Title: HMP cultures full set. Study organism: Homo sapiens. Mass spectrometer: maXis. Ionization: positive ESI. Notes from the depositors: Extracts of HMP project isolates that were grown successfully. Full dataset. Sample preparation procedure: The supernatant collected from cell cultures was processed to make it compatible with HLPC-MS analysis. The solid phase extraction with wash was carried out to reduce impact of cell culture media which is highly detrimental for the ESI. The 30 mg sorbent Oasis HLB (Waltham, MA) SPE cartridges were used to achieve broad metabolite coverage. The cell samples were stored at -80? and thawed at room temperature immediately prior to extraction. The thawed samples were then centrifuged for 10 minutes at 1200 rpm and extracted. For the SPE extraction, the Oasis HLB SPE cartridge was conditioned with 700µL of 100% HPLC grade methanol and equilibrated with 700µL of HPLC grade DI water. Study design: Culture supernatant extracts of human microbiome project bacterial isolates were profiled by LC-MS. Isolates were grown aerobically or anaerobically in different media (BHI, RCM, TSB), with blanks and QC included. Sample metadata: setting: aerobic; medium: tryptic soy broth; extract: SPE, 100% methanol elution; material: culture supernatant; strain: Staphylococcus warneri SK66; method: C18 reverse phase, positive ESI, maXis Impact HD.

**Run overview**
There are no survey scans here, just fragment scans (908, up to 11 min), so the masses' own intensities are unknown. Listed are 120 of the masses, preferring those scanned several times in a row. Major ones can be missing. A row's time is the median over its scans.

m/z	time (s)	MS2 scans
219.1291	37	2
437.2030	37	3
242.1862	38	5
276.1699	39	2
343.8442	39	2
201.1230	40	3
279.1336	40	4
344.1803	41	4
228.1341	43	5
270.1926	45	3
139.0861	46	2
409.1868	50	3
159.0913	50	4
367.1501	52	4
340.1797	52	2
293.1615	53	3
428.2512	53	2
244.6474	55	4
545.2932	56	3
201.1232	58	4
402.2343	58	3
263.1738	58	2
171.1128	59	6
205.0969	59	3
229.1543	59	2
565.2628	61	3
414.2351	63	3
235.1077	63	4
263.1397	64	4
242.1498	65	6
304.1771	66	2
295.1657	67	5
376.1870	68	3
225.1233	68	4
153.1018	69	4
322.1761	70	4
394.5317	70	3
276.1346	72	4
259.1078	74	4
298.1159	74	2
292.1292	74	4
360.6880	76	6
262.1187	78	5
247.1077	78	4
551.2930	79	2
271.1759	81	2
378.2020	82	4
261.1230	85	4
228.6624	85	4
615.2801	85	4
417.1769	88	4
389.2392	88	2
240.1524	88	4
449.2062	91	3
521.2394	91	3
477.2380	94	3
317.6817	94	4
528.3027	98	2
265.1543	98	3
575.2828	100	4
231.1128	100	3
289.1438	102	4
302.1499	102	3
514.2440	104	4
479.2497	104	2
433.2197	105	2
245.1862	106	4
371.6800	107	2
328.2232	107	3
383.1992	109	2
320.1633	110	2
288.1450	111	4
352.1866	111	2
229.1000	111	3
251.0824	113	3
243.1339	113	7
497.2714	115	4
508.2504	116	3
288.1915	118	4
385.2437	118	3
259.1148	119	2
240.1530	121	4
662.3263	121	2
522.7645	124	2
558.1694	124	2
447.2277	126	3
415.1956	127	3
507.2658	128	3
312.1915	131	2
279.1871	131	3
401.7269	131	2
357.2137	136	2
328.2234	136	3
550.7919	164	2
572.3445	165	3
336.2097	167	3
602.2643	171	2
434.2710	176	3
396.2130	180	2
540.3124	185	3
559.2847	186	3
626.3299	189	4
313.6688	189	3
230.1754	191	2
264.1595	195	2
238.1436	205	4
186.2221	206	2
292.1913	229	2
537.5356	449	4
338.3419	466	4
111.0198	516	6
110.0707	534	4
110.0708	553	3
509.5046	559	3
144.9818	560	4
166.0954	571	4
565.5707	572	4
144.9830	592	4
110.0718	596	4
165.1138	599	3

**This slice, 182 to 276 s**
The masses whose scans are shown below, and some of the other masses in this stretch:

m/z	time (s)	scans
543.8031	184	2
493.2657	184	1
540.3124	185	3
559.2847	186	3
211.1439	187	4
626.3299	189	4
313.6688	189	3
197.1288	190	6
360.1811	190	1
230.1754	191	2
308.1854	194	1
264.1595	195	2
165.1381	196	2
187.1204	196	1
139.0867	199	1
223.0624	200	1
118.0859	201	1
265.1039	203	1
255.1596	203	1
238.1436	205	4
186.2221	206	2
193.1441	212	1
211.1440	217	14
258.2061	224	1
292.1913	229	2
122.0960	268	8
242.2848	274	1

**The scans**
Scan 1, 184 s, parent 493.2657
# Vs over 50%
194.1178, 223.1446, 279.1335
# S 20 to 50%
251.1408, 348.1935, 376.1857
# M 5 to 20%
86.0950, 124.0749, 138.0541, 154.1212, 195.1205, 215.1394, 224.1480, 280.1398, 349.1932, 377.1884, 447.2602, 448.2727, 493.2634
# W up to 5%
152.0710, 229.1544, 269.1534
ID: Losses from the precursor: CH2O2 to 447.2602. Assigned ions: 447.2602 C23H35N4O5+, 376.1857 C19H26N3O5+, 279.1335 C14H19N2O4+, 223.1446 C12H19N2O2+, 215.1394 C10H19N2O3+, 194.1178 C11H16NO2+. C24H37N4O7+; most likely C24H36N4O7 as [M+H]+. No structure assigned.

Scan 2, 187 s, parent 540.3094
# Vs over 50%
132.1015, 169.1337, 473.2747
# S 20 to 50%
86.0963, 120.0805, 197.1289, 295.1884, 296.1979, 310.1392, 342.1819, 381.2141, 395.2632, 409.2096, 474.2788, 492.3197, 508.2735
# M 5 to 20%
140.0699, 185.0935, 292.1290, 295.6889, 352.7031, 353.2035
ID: By mass alone: 86.0963 C5H12N+.

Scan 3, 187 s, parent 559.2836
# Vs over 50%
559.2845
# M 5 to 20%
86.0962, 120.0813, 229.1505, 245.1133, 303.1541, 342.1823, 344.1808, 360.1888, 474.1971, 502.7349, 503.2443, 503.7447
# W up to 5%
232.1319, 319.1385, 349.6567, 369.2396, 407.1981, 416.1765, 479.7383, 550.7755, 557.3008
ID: By mass alone: 86.0962 C5H12N+.

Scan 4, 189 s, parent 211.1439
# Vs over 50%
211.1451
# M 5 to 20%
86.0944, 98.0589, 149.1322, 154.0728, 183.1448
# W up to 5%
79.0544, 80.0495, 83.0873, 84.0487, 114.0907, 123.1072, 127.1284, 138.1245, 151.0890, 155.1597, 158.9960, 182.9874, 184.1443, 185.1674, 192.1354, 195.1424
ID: Composition C11H19N2O2+; not identified further.

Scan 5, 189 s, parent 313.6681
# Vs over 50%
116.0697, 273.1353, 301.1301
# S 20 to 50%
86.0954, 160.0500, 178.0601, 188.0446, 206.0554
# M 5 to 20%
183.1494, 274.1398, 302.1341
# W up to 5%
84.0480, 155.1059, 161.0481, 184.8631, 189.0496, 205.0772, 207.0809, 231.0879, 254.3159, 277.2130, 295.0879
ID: By mass alone: 86.0954 C5H12N+.

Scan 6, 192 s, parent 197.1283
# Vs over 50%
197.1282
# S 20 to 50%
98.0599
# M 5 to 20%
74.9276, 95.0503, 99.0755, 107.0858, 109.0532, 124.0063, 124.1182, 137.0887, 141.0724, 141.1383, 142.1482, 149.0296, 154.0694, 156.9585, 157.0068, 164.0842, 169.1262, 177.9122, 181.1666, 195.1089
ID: Best ion formula, uncertain: C10H17N2O2+.

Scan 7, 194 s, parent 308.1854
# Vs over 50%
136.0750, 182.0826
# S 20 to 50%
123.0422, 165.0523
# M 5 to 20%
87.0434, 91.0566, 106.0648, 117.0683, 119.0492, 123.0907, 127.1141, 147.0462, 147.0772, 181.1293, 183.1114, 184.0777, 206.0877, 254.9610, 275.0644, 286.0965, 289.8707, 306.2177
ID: Composition C17H26NO4+; not identified further. This scan alone may not settle the call.

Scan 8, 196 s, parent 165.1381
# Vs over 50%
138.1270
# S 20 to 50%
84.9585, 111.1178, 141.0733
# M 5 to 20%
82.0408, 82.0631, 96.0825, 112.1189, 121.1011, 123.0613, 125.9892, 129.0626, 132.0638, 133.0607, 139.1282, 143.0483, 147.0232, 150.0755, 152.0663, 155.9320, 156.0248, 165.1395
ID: Losses from the precursor: HCN to 138.1270. Best ion formula, uncertain: C10H17N2+.

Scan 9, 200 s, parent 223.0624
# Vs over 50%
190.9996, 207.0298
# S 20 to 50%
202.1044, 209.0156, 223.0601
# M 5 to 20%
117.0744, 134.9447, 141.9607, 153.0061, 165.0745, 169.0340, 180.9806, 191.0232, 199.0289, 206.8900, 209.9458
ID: Reads as siloxane background ion. This scan alone may not settle the call.

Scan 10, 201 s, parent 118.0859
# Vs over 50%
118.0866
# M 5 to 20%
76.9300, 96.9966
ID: Best ion formula, uncertain: C5H12NO2+. This scan alone may not settle the call.

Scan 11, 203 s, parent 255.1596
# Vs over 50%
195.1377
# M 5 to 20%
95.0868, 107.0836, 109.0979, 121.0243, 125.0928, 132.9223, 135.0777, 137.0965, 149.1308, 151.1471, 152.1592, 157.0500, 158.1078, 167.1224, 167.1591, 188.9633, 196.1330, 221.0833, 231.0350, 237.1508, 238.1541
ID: Losses from the precursor: C2H4O2 to 195.1377. Best ion formula, uncertain: C14H23O4+.

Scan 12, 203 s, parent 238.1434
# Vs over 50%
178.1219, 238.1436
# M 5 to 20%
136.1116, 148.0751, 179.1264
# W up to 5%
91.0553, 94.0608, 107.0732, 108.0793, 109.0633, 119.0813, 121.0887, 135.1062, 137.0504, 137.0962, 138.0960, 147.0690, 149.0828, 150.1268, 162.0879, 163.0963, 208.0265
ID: Losses from the precursor: C2H4O2 to 178.1219. C13H20NO3+; most likely C13H19NO3 as [M+H]+. No structure assigned.

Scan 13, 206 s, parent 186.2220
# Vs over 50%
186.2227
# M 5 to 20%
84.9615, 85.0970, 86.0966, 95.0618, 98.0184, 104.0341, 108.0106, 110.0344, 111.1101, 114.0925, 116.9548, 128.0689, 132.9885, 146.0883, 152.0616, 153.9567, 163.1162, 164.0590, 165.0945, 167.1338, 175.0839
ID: Best ion formula, uncertain: C12H28N+.

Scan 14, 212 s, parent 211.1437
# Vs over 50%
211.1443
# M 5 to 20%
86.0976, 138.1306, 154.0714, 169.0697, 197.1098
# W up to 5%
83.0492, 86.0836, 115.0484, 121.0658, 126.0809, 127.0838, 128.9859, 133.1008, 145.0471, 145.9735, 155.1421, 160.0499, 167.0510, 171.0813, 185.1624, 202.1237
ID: Assigned ions: 155.1421 C10H19O+, 133.1008 C10H13+, 83.0492 C5H7O+. C11H19N2O2+; most likely C11H18N2O2 as [M+H]+. No structure assigned.

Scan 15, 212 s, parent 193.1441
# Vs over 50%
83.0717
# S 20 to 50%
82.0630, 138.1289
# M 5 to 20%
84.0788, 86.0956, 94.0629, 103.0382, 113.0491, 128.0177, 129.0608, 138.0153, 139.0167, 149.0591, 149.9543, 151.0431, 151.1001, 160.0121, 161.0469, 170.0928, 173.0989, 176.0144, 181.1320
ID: Best ion formula, uncertain: C10H17N4+. This scan alone may not settle the call. Some main peaks are unassigned, so the spectrum may be mixed.

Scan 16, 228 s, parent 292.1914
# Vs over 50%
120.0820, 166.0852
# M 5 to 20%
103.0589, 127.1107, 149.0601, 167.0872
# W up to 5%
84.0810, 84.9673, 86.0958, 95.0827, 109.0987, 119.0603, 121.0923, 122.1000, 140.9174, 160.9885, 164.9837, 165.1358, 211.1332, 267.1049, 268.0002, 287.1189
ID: C17H26NO3+; most likely C17H25NO3 as [M+H]+. No structure assigned. Class: Carboxylic acids and derivatives. This scan alone may not settle the call.
Ranked candidates for C17H25NO3 [M+H]+:
  Phe-C8:0, CCCCCCCC(=O)NC(Cc1ccccc1)C(=O)O: 17%
  none of these: 83%

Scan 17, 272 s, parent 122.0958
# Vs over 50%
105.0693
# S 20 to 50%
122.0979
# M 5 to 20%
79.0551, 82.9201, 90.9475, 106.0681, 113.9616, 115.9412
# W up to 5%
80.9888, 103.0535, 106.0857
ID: Losses from the precursor: NH3 to 105.0693. Composition C8H12N+; not identified further. Class: Benzene and substituted derivatives. This scan alone may not settle the call.

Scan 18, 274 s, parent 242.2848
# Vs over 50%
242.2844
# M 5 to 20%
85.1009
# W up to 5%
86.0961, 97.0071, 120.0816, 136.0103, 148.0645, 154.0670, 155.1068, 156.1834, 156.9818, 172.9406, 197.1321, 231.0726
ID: Assigned product ions: 86.0961 C5H12N+, 85.1009 C6H13+. Composition C16H36N+; not identified further.

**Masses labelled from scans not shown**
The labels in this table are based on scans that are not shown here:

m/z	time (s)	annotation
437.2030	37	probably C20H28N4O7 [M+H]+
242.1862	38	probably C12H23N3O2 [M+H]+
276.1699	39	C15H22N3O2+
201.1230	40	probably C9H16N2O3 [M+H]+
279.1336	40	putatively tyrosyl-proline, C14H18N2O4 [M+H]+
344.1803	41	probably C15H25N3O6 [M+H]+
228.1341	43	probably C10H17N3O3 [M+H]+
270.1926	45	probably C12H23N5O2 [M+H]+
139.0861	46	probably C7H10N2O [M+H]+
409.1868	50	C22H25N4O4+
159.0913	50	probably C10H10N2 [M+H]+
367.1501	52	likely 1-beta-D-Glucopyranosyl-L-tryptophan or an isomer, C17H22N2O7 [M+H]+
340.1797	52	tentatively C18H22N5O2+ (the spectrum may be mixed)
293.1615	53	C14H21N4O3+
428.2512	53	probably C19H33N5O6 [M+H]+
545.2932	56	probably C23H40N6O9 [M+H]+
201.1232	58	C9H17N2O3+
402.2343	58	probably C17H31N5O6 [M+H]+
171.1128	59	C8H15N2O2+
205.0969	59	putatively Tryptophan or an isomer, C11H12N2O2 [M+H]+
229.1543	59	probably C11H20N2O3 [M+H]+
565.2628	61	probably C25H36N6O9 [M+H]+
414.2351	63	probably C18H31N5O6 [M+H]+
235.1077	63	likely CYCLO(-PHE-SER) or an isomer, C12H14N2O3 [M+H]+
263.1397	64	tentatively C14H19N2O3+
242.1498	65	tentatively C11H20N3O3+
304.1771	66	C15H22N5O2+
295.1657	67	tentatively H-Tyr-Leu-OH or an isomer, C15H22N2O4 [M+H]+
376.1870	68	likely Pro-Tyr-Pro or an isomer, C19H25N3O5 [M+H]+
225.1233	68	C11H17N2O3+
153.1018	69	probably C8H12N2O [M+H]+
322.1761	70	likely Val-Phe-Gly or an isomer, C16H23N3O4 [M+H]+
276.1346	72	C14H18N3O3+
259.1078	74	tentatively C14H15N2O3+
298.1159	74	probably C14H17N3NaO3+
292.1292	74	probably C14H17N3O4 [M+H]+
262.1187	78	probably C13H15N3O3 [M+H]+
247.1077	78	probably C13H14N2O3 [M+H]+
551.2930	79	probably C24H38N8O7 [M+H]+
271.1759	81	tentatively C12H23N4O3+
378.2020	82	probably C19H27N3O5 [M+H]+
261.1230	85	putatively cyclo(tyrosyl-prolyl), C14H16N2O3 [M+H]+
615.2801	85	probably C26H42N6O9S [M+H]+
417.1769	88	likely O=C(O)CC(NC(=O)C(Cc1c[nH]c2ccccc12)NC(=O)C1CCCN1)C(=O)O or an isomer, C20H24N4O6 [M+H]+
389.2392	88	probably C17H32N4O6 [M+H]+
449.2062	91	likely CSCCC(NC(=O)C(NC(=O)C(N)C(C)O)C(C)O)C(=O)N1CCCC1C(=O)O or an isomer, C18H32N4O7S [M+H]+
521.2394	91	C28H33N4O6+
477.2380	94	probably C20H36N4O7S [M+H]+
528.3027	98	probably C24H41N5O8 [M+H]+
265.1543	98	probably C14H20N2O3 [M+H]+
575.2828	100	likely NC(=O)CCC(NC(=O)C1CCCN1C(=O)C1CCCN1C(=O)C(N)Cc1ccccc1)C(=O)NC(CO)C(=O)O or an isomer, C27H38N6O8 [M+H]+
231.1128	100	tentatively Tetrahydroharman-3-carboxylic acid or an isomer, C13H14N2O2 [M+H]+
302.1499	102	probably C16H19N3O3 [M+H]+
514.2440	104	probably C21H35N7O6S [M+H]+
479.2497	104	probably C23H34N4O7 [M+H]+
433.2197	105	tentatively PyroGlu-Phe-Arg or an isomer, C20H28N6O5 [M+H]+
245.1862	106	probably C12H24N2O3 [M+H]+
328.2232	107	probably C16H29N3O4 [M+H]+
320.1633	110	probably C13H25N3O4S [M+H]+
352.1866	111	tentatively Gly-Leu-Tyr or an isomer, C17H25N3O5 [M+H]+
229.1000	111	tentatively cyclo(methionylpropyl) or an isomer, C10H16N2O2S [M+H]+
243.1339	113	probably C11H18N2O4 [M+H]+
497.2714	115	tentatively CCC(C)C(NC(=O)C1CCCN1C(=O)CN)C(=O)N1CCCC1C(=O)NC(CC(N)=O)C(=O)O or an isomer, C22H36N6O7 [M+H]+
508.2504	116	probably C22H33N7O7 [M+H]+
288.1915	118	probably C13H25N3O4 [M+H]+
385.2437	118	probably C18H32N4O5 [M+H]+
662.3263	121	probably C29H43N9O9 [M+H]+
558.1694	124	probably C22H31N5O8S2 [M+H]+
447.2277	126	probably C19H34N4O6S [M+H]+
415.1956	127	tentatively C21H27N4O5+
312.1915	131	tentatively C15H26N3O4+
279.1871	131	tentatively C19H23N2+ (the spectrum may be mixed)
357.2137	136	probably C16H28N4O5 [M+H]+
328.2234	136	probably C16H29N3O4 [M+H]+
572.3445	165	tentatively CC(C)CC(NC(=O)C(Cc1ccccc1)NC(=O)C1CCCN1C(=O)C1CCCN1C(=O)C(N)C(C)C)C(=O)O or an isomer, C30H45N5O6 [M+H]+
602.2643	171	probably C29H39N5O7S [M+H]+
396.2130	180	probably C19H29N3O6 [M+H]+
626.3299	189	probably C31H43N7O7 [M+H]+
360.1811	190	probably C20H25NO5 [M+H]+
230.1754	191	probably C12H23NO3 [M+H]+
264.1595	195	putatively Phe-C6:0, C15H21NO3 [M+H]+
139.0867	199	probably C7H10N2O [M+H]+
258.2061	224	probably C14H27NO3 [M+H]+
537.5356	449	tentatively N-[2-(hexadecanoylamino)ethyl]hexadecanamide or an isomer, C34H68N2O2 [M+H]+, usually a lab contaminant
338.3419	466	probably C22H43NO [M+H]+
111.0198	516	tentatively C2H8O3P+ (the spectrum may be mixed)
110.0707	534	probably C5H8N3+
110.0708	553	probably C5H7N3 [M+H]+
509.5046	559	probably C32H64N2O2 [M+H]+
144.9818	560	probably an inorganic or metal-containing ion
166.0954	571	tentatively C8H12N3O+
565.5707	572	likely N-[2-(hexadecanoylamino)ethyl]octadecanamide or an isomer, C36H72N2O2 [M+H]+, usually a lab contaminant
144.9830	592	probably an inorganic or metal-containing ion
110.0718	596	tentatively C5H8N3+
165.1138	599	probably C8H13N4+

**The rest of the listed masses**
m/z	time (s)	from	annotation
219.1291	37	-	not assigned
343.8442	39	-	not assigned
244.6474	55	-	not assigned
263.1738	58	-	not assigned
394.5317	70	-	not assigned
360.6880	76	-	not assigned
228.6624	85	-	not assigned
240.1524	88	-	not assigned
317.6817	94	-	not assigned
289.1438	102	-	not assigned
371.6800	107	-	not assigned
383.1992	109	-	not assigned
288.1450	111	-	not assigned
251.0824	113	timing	probably [M+Na]+ of the molecule that gives 229.1000 (tentatively cyclo(methionylpropyl) or an isomer)
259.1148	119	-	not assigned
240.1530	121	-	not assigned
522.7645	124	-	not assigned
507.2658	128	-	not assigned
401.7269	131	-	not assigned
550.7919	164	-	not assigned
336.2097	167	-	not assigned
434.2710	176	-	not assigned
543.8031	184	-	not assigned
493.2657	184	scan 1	probably C24H36N4O7 [M+H]+
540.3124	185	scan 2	not assigned
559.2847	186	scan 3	not assigned
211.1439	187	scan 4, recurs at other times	probably C11H19N2O2+ (perhaps background, or a peak's tail)
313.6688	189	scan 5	not assigned
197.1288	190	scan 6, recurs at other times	tentatively C10H17N2O2+ (perhaps background, or a peak's tail)
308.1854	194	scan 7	probably C17H26NO4+
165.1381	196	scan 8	tentatively C10H17N2+
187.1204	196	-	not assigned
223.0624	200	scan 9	probably a siloxane background ion
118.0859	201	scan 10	tentatively C5H12NO2+
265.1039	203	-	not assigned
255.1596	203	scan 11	tentatively C14H23O4+
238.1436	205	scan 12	probably C13H19NO3 [M+H]+
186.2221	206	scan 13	tentatively C12H28N+
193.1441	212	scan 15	tentatively C10H17N4+ (the spectrum may be mixed)
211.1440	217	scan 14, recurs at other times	probably C11H18N2O2 [M+H]+ (perhaps background, or a peak's tail)
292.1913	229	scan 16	probably C17H25NO3 [M+H]+
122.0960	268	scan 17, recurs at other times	probably C8H12N+ (perhaps background, or a peak's tail)
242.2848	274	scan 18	probably C16H36N+

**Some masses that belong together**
- At 111 s, 2 masses probably come from one molecule, tentatively cyclo(methionylpropyl) or an isomer (C10H16N2O2S): 229.1000 [M+H]+ and 251.0824 [M+Na]+.